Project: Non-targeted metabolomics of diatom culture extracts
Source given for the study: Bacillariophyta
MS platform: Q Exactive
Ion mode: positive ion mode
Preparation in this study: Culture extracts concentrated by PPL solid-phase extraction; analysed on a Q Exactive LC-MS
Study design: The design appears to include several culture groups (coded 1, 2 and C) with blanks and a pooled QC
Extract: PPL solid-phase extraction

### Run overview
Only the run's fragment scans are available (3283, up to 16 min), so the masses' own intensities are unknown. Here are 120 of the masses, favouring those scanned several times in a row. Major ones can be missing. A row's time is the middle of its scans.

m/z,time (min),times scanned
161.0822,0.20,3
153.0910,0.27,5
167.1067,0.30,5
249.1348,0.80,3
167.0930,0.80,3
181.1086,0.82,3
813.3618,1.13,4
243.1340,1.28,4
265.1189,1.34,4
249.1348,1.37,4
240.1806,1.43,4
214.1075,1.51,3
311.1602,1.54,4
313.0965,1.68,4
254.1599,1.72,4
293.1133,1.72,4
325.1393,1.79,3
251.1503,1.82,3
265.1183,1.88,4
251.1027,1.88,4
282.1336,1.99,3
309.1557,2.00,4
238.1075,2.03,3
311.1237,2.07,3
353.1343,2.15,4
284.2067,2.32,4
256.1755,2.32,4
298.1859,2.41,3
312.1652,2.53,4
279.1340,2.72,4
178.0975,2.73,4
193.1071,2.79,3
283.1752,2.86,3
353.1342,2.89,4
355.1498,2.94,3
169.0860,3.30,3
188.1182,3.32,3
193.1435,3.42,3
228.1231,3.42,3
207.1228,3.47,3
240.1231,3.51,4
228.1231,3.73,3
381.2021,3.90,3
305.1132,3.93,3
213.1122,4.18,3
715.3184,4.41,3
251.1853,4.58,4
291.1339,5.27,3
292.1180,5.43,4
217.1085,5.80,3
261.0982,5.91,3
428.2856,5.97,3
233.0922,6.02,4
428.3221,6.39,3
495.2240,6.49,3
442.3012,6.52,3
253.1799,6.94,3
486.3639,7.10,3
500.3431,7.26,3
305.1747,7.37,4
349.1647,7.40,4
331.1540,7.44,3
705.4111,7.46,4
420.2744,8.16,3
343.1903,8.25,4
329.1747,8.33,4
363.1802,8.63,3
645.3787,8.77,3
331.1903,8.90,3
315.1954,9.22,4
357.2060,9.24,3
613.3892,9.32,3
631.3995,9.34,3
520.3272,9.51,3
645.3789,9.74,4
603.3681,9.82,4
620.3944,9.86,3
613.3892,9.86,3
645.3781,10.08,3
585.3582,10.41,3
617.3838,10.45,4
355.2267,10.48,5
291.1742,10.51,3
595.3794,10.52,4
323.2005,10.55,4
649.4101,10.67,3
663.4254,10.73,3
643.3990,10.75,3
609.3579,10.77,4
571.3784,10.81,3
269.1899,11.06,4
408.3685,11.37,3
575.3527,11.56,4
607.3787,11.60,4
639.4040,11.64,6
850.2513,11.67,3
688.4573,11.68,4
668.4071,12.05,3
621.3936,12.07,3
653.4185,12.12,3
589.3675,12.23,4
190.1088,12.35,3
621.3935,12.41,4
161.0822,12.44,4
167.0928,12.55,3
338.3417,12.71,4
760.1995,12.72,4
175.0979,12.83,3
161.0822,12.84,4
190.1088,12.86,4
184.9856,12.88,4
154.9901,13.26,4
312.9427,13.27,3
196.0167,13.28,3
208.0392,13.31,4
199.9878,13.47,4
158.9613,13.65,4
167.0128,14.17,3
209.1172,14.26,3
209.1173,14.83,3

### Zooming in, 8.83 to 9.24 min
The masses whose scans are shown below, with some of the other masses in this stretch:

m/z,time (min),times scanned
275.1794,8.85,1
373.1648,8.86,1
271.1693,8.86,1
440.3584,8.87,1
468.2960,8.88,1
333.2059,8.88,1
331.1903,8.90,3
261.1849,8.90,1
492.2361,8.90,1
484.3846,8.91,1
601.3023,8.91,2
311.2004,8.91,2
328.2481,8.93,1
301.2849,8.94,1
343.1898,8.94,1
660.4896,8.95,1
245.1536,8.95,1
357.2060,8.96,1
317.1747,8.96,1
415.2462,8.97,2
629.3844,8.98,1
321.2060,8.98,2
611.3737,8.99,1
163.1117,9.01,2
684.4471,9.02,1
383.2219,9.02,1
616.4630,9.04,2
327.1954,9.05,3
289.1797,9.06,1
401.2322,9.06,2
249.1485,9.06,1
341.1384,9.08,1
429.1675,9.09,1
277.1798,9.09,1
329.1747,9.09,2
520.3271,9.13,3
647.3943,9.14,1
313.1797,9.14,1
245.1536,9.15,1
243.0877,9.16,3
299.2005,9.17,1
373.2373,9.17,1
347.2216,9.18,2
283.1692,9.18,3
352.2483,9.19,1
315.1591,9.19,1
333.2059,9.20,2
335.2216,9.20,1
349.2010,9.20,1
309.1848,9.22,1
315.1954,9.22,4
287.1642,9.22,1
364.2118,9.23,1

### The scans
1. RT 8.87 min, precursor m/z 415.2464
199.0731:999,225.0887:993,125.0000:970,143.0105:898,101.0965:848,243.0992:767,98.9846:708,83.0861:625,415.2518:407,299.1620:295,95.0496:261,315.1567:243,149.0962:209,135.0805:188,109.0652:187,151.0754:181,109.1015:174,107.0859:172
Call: [M+H]+ of C18H39O8P; probably bis(2-butoxyethyl) 2-(3-hydroxybutoxy)ethyl phosphate, CCCCOCCOP(=O)(OCCOCCCC)OCCOCCC(C)O or a near isomer.
Fragment ions:
- 83.0861 C6H11+
- 95.0496 C6H7O+
- 98.9846 H4O4P+
- 101.0965 C6H13O+
- 107.0859 C8H11+
- 109.0652 C7H9O+
- 109.1015 C8H13+
- 125.0000 C2H6O4P+
- 143.0105 C2H8O5P+
- 151.0754 C9H11O2+
- 199.0731 C6H16O5P+
- 225.0887 C8H18O5P+
- 243.0992 C8H20O6P+
- 299.1620 C12H28O6P+
- 315.1567 C12H28O7P+

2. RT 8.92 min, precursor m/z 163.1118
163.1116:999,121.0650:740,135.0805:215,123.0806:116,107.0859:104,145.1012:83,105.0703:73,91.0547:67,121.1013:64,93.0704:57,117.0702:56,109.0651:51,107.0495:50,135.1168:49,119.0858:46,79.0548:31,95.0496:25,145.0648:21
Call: Ion formula C11H15O+; adduct and structure open.
Fragment ions:
- 79.0548 C6H7+ (loss of C5H8O)
- 91.0547 C7H7+ (loss of C4H8O)
- 93.0704 C7H9+ (loss of C4H6O)
- 105.0703 C8H9+ (loss of C3H6O)
- 107.0495 C7H7O+ (loss of C4H8)
- 107.0859 C8H11+ (loss of C3H4O)
- 109.0651 C7H9O+ (loss of C4H6)
- 117.0702 C9H9+ (loss of C2H6O)
- 119.0858 C9H11+ (loss of C2H4O)
- 121.0650 C8H9O+ (loss of C3H6)
- 135.1168 C10H15+ (loss of CO)
- 163.1116 precursor

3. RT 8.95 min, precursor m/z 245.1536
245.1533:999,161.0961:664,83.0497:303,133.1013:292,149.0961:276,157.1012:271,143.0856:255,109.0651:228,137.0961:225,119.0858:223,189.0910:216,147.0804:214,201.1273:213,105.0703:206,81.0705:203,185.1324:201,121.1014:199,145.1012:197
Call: Ion formula C16H21O2+; adduct and structure open.
Fragment ions:
- 81.0705 C6H9+
- 83.0497 C5H7O+
- 105.0703 C8H9+
- 109.0651 C7H9O+
- 119.0858 C9H11+
- 137.0961 C9H13O+
- 143.0856 C11H11+
- 147.0804 C10H11O+ (loss of C6H10O)
- 157.1012 C12H13+ (loss of C4H8O2)
- 161.0961 C11H13O+ (loss of C5H8O)
- 185.1324 C14H17+ (loss of C2H4O2)
- 189.0910 C12H13O2+ (loss of C4H8)
- 201.1273 C14H17O+ (loss of C2H4O)
- 245.1533 precursor

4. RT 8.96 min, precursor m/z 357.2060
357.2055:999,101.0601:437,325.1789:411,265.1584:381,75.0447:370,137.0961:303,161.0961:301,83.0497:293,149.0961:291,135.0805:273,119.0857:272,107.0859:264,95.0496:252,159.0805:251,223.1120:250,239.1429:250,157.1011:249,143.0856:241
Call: Ion formula C22H29O4+; adduct and structure open.
Fragment ions:
- 75.0447 C3H7O2+
- 83.0497 C5H7O+
- 95.0496 C6H7O+
- 101.0601 C5H9O2+
- 107.0859 C8H11+
- 119.0857 C9H11+
- 137.0961 C9H13O+
- 143.0856 C11H11+
- 157.1011 C12H13+
- 159.0805 C11H11O+
- 161.0961 C11H13O+
- 223.1120 C16H15O+
- 239.1429 C17H19O+
- 265.1584 C19H21O+ (loss of C3H8O3)
- 357.2055 precursor

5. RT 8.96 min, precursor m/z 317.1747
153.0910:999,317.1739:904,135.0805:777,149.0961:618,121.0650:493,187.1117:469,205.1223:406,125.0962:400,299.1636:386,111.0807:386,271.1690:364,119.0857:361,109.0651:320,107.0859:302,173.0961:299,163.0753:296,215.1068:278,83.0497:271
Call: Ion formula C19H25O4+; adduct and structure open.
Fragment ions:
- 83.0497 C5H7O+
- 107.0859 C8H11+
- 109.0651 C7H9O+
- 111.0807 C7H11O+
- 119.0857 C9H11+
- 121.0650 C8H9O+
- 125.0962 C8H13O+
- 153.0910 C9H13O2+
- 163.0753 C10H11O2+
- 173.0961 C12H13O+
- 187.1117 C13H15O+
- 205.1223 C13H17O2+
- 215.1068 C14H15O2+
- 271.1690 C18H23O2+ (loss of CH2O2)
- 299.1636 C19H23O3+ (loss of H2O)
- 317.1739 precursor

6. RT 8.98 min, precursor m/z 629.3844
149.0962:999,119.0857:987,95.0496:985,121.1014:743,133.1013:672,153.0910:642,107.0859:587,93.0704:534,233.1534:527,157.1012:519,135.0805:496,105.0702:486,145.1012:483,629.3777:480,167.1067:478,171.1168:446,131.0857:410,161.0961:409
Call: Ion C40H53O6+, likely [M+H]+ of C40H52O6; structure open. Likely class: Prenol lipids.
Fragment ions:
- 93.0704 C7H9+
- 95.0496 C6H7O+
- 105.0702 C8H9+
- 107.0859 C8H11+
- 119.0857 C9H11+
- 131.0857 C10H11+
- 153.0910 C9H13O2+
- 157.1012 C12H13+
- 161.0961 C11H13O+
- 167.1067 C10H15O2+
- 171.1168 C13H15+
- 233.1534 C15H21O2+
- 629.3777 precursor

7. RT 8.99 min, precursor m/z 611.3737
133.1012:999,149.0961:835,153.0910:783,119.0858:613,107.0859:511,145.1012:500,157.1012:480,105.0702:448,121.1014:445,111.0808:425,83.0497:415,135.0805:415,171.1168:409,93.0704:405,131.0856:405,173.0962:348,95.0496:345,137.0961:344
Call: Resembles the [M+H]+ spectrum of Astaxanthin (CC(C=CC=C(C)C=CC1C(C)C(=O)C(=O)CC1(C)C)=CC=CC=C(C)C=CC=C(C)C=CC1C(C)C(=O)C(=O)CC1(C)C, m/z 597.3938); the precursor differs by +O -H2. Formula C40H50O5, [M+H]+. The formula is firmer than the structure.
Fragment ions:
- 83.0497 C5H7O+
- 93.0704 C7H9+
- 95.0496 C6H7O+
- 105.0702 C8H9+
- 107.0859 C8H11+
- 111.0808 C7H11O+
- 119.0858 C9H11+
- 131.0856 C10H11+
- 137.0961 C9H13O+
- 157.1012 C12H13+
- 171.1168 C13H15+
- 173.0962 C12H13O+

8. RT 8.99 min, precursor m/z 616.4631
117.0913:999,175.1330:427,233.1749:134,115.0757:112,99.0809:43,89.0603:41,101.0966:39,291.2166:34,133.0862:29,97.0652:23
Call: [M+NH4]+ of C30H62O11: PPG (10), CC(O)COC(C)COC(C)COC(C)COC(C)COC(C)COC(C)COC(C)COC(C)COC(C)CO, or an isomer much like it.
Possible structures for C30H62O11 [M+NH4]+ (probability):
- PPG (10), CC(O)COC(C)COC(C)COC(C)COC(C)COC(C)COC(C)COC(C)COC(C)COC(C)CO, p=48%
- CC(O)COC(C)COC(C)COC(C)COC(C)COCC(C)OCC(C)OCC(C)OCC(C)OCC(C)O, p=10%
- something else, p=42%
Fragment ions:
- 89.0603 C4H9O2+
- 99.0809 C6H11O+
- 115.0757 C6H11O2+
- 117.0913 C6H13O2+
- 175.1330 C9H19O3+
- 233.1749 C12H25O4+

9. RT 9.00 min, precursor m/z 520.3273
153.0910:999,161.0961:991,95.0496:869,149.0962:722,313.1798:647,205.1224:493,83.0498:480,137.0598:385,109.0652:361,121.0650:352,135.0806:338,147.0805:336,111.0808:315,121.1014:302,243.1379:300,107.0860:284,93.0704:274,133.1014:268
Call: Ion C29H46NO7+, likely [M+NH4]+ of C29H42O7; structure open.
Possible structures for C29H42O7 [M+NH4]+ (probability):
- 3beta-Methoxy-2,3-dihydrowithaferin A, COC1CC(=O)C2(C)C3CCC4(C)C(C(C)C5CC(C)=C(CO)C(=O)O5)CCC4C3CC3OC32C1O, p=10%
- Spirofungin A, CC(C=CC(O)C(C)C=CC(=O)O)=CCC1OC2(CCC(C)C(C=CC(C)=CC(=O)O)O2)CCC1C, p=6%
- something else, p=84%
Fragment ions:
- 83.0498 C5H7O+
- 93.0704 C7H9+
- 95.0496 C6H7O+
- 107.0860 C8H11+
- 109.0652 C7H9O+
- 111.0808 C7H11O+
- 121.0650 C8H9O+
- 137.0598 C8H9O2+
- 147.0805 C10H11O+
- 153.0910 C9H13O2+
- 161.0961 C11H13O+
- 205.1224 C13H17O2+
- 243.1379 C16H19O2+
- 313.1798 C20H25O3+

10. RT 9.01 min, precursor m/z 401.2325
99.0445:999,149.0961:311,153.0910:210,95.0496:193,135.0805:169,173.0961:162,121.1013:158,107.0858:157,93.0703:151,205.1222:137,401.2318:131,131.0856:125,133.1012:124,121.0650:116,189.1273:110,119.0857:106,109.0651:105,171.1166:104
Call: Ion formula C24H33O5+; adduct and structure open.
Fragment ions:
- 93.0703 C7H9+
- 95.0496 C6H7O+
- 99.0445 C5H7O2+
- 107.0858 C8H11+
- 109.0651 C7H9O+
- 119.0857 C9H11+
- 121.0650 C8H9O+
- 131.0856 C10H11+
- 153.0910 C9H13O2+
- 171.1166 C13H15+
- 173.0961 C12H13O+
- 189.1273 C13H17O+
- 205.1222 C13H17O2+
- 401.2318 precursor

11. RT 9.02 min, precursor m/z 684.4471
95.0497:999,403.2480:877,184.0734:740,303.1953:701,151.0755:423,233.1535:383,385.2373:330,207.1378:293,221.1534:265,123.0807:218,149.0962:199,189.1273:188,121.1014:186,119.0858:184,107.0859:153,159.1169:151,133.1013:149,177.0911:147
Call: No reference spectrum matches. Candidate ion formulas, none certain: C40H62NO8+, score 0.72. Assuming C40H62NO8+: assigned product ions: 403.2480 C24H35O5+, 385.2373 C24H33O4+, 303.1953 C19H27O3+, 233.1535 C15H21O2+, 221.1534 C14H21O2+, 207.1378 C13H19O2+, 189.1273 C13H17O+, 177.0911 C11H13O2+, 159.1169 C12H15+, 151.0755 C9H11O2+, 119.0858 C9H11+, 107.0859 C8H11+, 95.0497 C6H7O+.

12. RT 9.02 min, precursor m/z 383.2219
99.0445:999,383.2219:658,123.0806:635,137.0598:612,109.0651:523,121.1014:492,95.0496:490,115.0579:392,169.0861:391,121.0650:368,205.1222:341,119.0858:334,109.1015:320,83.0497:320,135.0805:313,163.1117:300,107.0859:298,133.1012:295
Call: Ion formula C24H31O4+; adduct and structure open.
Fragment ions:
- 83.0497 C5H7O+
- 95.0496 C6H7O+
- 99.0445 C5H7O2+
- 107.0859 C8H11+
- 109.0651 C7H9O+
- 109.1015 C8H13+
- 119.0858 C9H11+
- 121.0650 C8H9O+
- 137.0598 C8H9O2+
- 163.1117 C11H15O+
- 169.0861 C9H13O3+
- 205.1222 C13H17O2+
- 383.2219 precursor

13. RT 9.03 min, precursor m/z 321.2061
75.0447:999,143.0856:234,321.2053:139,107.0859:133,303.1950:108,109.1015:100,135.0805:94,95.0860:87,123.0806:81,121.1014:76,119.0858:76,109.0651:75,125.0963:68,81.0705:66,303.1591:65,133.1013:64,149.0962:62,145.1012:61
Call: Ion formula C19H29O4+; adduct and structure open.
Fragment ions:
- 75.0447 C3H7O2+
- 81.0705 C6H9+
- 95.0860 C7H11+
- 107.0859 C8H11+
- 109.0651 C7H9O+
- 109.1015 C8H13+
- 119.0858 C9H11+
- 125.0963 C8H13O+
- 143.0856 C11H11+
- 303.1950 C19H27O3+ (loss of H2O)
- 321.2053 precursor

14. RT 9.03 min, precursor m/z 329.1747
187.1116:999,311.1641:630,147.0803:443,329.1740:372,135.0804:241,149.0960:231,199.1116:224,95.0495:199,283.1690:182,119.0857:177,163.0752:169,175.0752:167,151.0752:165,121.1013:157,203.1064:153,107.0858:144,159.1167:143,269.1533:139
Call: Ion formula C20H25O4+; adduct and structure open.
Fragment ions:
- 95.0495 C6H7O+
- 107.0858 C8H11+
- 119.0857 C9H11+
- 147.0803 C10H11O+
- 151.0752 C9H11O2+
- 159.1167 C12H15+
- 163.0752 C10H11O2+
- 175.0752 C11H11O2+
- 187.1116 C13H15O+
- 199.1116 C14H15O+
- 203.1064 C13H15O2+
- 269.1533 C18H21O2+ (loss of C2H4O2)
- 283.1690 C19H23O2+ (loss of CH2O2)
- 311.1641 C20H23O3+ (loss of H2O)
- 329.1740 precursor

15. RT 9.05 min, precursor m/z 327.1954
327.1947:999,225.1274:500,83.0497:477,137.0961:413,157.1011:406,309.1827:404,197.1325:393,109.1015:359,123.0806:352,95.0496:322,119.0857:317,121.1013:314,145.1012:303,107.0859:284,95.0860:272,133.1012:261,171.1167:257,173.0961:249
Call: Ion formula C21H27O3+; adduct and structure open.
Fragment ions:
- 83.0497 C5H7O+
- 95.0496 C6H7O+
- 95.0860 C7H11+
- 107.0859 C8H11+
- 109.1015 C8H13+
- 119.0857 C9H11+
- 137.0961 C9H13O+
- 157.1011 C12H13+
- 171.1167 C13H15+
- 173.0961 C12H13O+
- 197.1325 C15H17+
- 225.1274 C16H17O+
- 327.1947 precursor

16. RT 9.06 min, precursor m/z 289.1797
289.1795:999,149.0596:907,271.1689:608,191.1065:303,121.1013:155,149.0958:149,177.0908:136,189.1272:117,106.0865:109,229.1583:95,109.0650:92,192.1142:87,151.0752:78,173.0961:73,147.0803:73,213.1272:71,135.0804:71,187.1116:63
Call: Ion formula C18H25O3+; adduct and structure open.
Fragment ions:
- 109.0650 C7H9O+
- 147.0803 C10H11O+
- 149.0596 C9H9O2+
- 151.0752 C9H11O2+
- 173.0961 C12H13O+
- 177.0908 C11H13O2+
- 187.1116 C13H15O+
- 189.1272 C13H17O+
- 191.1065 C12H15O2+ (loss of C6H10O)
- 213.1272 C15H17O+ (loss of C3H8O2)
- 229.1583 C16H21O+ (loss of C2H4O2)
- 271.1689 C18H23O2+ (loss of H2O)
- 289.1795 precursor

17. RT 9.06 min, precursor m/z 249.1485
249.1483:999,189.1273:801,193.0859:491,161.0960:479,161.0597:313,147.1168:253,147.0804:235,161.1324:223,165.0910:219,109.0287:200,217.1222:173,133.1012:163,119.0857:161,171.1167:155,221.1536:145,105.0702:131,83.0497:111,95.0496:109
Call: Ion formula C15H21O3+; adduct and structure open.
Fragment ions:
- 83.0497 C5H7O+
- 95.0496 C6H7O+
- 105.0702 C8H9+
- 109.0287 C6H5O2+
- 119.0857 C9H11+
- 147.0804 C10H11O+
- 147.1168 C11H15+
- 161.0597 C10H9O2+ (loss of C5H12O)
- 161.0960 C11H13O+ (loss of C4H8O2)
- 161.1324 C12H17+ (loss of C3H4O3)
- 165.0910 C10H13O2+ (loss of C5H8O)
- 171.1167 C13H15+ (loss of C2H6O3)
- 189.1273 C13H17O+ (loss of C2H4O2)
- 193.0859 C11H13O3+ (loss of C4H8)
- 217.1222 C14H17O2+ (loss of CH4O)
- 221.1536 C14H21O2+ (loss of CO)
- 249.1483 precursor

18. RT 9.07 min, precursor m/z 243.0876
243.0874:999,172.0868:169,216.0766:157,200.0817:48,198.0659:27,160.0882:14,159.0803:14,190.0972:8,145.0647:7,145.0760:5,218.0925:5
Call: Neutral formula C12H10N4O2 ([M+H]+); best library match lumichrome, SMILES Cc1cc2nc3nc(O)nc(O)c3nc2cc1C. Class: Organoheterocyclic compounds > Pteridines and derivatives.
Fragment ions:
- 172.0868 C10H10N3+ (loss of C2HNO2)
- 198.0659 C11H8N3O+ (loss of CH3NO)
- 200.0817 C11H10N3O+ (loss of HNCO)
- 216.0766 C11H10N3O2+ (loss of HCN)
- 243.0874 precursor

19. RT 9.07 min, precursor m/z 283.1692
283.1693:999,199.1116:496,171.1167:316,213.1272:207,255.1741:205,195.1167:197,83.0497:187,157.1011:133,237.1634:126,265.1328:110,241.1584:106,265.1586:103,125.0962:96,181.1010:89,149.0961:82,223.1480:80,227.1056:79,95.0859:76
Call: Ion formula C19H23O2+; adduct and structure open.
Fragment ions:
- 83.0497 C5H7O+
- 95.0859 C7H11+
- 125.0962 C8H13O+
- 157.1011 C12H13+
- 171.1167 C13H15+
- 181.1010 C14H13+
- 195.1167 C15H15+ (loss of C4H8O2)
- 199.1116 C14H15O+ (loss of C5H8O)
- 213.1272 C15H17O+ (loss of C4H6O)
- 223.1480 C17H19+ (loss of C2H4O2)
- 237.1634 C18H21+ (loss of CH2O2)
- 241.1584 C17H21O+ (loss of C2H2O)
- 255.1741 C18H23O+ (loss of CO)
- 265.1586 C19H21O+ (loss of H2O)
- 283.1693 precursor

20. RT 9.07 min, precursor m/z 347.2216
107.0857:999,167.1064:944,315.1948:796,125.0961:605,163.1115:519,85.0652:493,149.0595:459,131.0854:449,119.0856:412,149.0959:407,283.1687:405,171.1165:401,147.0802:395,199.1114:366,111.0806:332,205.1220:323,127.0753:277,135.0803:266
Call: Ion C21H31O4+, likely [M+H]+ of C21H30O4; structure open.
Fragment ions:
- 85.0652 C5H9O+
- 107.0857 C8H11+
- 111.0806 C7H11O+
- 119.0856 C9H11+
- 125.0961 C8H13O+
- 127.0753 C7H11O2+
- 131.0854 C10H11+
- 147.0802 C10H11O+
- 149.0595 C9H9O2+
- 163.1115 C11H15O+
- 167.1064 C10H15O2+
- 171.1165 C13H15+
- 199.1114 C14H15O+
- 205.1220 C13H17O2+
- 283.1687 C19H23O2+
- 315.1948 C20H27O3+ (loss of CH4O)

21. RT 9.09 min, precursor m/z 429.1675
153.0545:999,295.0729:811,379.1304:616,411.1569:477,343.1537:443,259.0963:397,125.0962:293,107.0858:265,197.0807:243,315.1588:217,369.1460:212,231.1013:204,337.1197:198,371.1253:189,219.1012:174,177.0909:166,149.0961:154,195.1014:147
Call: Likely calcium adduct ion: CaC18H31NO8+.

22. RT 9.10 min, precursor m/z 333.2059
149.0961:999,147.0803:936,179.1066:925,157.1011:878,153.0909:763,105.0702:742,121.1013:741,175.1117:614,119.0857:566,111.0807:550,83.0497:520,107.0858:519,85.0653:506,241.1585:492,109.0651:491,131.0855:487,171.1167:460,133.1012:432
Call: Ion formula C20H29O4+; adduct and structure open.
Fragment ions:
- 83.0497 C5H7O+
- 85.0653 C5H9O+
- 105.0702 C8H9+
- 107.0858 C8H11+
- 109.0651 C7H9O+
- 111.0807 C7H11O+
- 119.0857 C9H11+
- 131.0855 C10H11+
- 147.0803 C10H11O+
- 153.0909 C9H13O2+
- 157.1011 C12H13+
- 171.1167 C13H15+
- 175.1117 C12H15O+
- 179.1066 C11H15O2+
- 241.1585 C17H21O+ (loss of C3H8O3)

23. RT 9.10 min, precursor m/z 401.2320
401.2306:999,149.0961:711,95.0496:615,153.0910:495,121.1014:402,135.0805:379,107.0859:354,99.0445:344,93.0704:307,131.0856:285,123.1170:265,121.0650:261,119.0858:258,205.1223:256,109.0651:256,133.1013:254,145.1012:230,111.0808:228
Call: Ion C24H33O5+, likely [M+H]+ of C24H32O5; structure open.
Fragment ions:
- 93.0704 C7H9+
- 95.0496 C6H7O+
- 99.0445 C5H7O2+
- 107.0859 C8H11+
- 109.0651 C7H9O+
- 111.0808 C7H11O+
- 119.0858 C9H11+
- 121.0650 C8H9O+
- 123.1170 C9H15+
- 131.0856 C10H11+
- 153.0910 C9H13O2+
- 205.1223 C13H17O2+
- 401.2306 precursor

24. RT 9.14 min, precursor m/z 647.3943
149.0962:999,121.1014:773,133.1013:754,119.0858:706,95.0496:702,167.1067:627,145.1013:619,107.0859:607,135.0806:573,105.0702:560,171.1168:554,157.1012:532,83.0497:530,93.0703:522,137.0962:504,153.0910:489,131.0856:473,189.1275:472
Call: Tentative composition C40H55O7+.
Fragment ions:
- 83.0497 C5H7O+
- 93.0703 C7H9+
- 95.0496 C6H7O+
- 105.0702 C8H9+
- 107.0859 C8H11+
- 119.0858 C9H11+
- 131.0856 C10H11+
- 137.0962 C9H13O+
- 153.0910 C9H13O2+
- 157.1012 C12H13+
- 167.1067 C10H15O2+
- 171.1168 C13H15+
- 189.1275 C13H17O+

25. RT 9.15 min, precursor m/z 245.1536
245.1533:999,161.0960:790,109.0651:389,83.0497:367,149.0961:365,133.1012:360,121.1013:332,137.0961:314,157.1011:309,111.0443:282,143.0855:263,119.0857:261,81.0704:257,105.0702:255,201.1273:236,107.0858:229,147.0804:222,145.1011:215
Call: Ion formula C16H21O2+; adduct and structure open.
Fragment ions:
- 81.0704 C6H9+
- 83.0497 C5H7O+
- 105.0702 C8H9+
- 107.0858 C8H11+
- 109.0651 C7H9O+
- 111.0443 C6H7O2+
- 119.0857 C9H11+
- 137.0961 C9H13O+
- 143.0855 C11H11+
- 147.0804 C10H11O+ (loss of C6H10O)
- 157.1011 C12H13+ (loss of C4H8O2)
- 161.0960 C11H13O+ (loss of C5H8O)
- 201.1273 C14H17O+ (loss of C2H4O)
- 245.1533 precursor

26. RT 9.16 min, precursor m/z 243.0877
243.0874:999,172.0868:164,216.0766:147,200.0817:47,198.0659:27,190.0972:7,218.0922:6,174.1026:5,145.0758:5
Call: Level 2: lumichrome | C12H10N4O2 | [M+H]+ | Cc1cc2nc3nc(O)nc(O)c3nc2cc1C.
Fragment ions:
- 172.0868 C10H10N3+ (loss of C2HNO2)
- 198.0659 C11H8N3O+ (loss of CH3NO)
- 200.0817 C11H10N3O+ (loss of HNCO)
- 216.0766 C11H10N3O2+ (loss of HCN)
- 243.0874 precursor

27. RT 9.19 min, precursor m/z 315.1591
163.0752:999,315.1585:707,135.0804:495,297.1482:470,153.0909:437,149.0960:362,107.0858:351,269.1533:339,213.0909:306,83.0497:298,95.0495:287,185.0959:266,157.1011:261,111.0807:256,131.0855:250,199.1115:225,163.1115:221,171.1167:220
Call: Ion formula C19H23O4+; adduct and structure open.
Fragment ions:
- 83.0497 C5H7O+
- 95.0495 C6H7O+
- 107.0858 C8H11+
- 111.0807 C7H11O+
- 131.0855 C10H11+
- 153.0909 C9H13O2+
- 157.1011 C12H13+
- 163.0752 C10H11O2+
- 163.1115 C11H15O+
- 171.1167 C13H15+
- 185.0959 C13H13O+
- 199.1115 C14H15O+
- 213.0909 C14H13O2+
- 269.1533 C18H21O2+ (loss of CH2O2)
- 297.1482 C19H21O3+ (loss of H2O)
- 315.1585 precursor

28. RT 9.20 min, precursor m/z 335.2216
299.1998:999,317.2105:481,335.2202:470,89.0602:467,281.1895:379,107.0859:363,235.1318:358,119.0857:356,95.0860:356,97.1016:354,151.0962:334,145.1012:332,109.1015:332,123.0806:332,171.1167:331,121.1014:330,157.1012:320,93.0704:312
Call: Ion C20H31O4+, likely [M+H]+ of C20H30O4; structure open.
Fragment ions:
- 93.0704 C7H9+
- 95.0860 C7H11+
- 97.1016 C7H13+
- 107.0859 C8H11+
- 109.1015 C8H13+
- 119.0857 C9H11+
- 151.0962 C6H15O4+
- 157.1012 C12H13+
- 171.1167 C13H15+
- 281.1895 C20H25O+ (loss of 3 H2O)
- 299.1998 C20H27O2+ (loss of 2 H2O)
- 317.2105 C20H29O3+ (loss of H2O)
- 335.2202 precursor

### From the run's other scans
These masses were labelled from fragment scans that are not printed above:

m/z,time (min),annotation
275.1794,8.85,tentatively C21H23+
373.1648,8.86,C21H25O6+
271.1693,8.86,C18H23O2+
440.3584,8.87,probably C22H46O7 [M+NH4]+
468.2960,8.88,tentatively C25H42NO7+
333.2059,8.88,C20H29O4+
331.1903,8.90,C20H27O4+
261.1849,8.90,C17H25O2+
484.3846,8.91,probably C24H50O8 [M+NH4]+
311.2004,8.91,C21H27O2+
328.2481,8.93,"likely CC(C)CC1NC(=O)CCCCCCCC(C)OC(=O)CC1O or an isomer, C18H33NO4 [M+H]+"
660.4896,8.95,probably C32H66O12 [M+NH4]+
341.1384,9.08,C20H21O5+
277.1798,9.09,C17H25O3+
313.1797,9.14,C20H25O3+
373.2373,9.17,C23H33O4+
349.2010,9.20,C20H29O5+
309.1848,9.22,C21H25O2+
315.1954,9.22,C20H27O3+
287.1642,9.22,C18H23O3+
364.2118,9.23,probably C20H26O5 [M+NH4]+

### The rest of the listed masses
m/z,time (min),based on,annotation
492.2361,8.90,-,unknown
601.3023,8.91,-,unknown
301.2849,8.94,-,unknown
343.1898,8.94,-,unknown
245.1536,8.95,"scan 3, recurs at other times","C16H21O2+ (perhaps background, or a peak's tail)"
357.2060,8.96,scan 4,C22H29O4+
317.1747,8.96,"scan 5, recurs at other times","C19H25O4+ (perhaps background, or a peak's tail)"
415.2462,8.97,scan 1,"likely bis(2-butoxyethyl) 2-(3-hydroxybutoxy)ethyl phosphate or an isomer, C18H39O8P [M+H]+, usually a lab contaminant"
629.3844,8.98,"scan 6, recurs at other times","probably C40H52O6 [M+H]+ (perhaps background, or a peak's tail)"
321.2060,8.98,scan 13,C19H29O4+
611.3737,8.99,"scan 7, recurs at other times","probably C40H50O5 [M+H]+ (perhaps background, or a peak's tail)"
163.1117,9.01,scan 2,C11H15O+
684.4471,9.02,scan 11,unknown
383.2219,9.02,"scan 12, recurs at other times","C24H31O4+ (perhaps background, or a peak's tail)"
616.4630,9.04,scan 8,"PPG (10) or an isomer, C30H62O11 [M+NH4]+, usually a lab contaminant"
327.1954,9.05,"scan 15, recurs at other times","C21H27O3+ (perhaps background, or a peak's tail)"
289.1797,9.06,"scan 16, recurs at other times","C18H25O3+ (perhaps background, or a peak's tail)"
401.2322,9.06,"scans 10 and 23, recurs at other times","probably C24H32O5 [M+H]+ (perhaps background, or a peak's tail)"
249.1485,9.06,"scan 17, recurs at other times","C15H21O3+ (perhaps background, or a peak's tail)"
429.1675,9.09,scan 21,probably a calcium adduct ion
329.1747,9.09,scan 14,C20H25O4+
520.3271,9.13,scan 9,probably C29H42O7 [M+NH4]+
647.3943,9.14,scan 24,tentatively C40H55O7+
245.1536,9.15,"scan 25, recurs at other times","C16H21O2+ (perhaps background, or a peak's tail)"
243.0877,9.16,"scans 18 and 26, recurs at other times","putatively lumichrome, C12H10N4O2 [M+H]+ (perhaps background, or a peak's tail)"
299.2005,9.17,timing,probably [M+H-2H2O]+ of the molecule that gives 335.2216 (C20H30O4)
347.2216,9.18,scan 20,probably C21H30O4 [M+H]+
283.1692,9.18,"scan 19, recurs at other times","C19H23O2+ (perhaps background, or a peak's tail)"
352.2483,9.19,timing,probably [M+NH4]+ of the molecule that gives 335.2216 (C20H30O4)
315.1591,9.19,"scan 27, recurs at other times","C19H23O4+ (perhaps background, or a peak's tail)"
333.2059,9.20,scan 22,C20H29O4+
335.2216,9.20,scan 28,probably C20H30O4 [M+H]+

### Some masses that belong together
- At 9.20 min, 3 masses probably come from one molecule, C20H30O4: 335.2216 [M+H]+, 352.2483 [M+NH4]+ and 299.2005 [M+H-2H2O]+.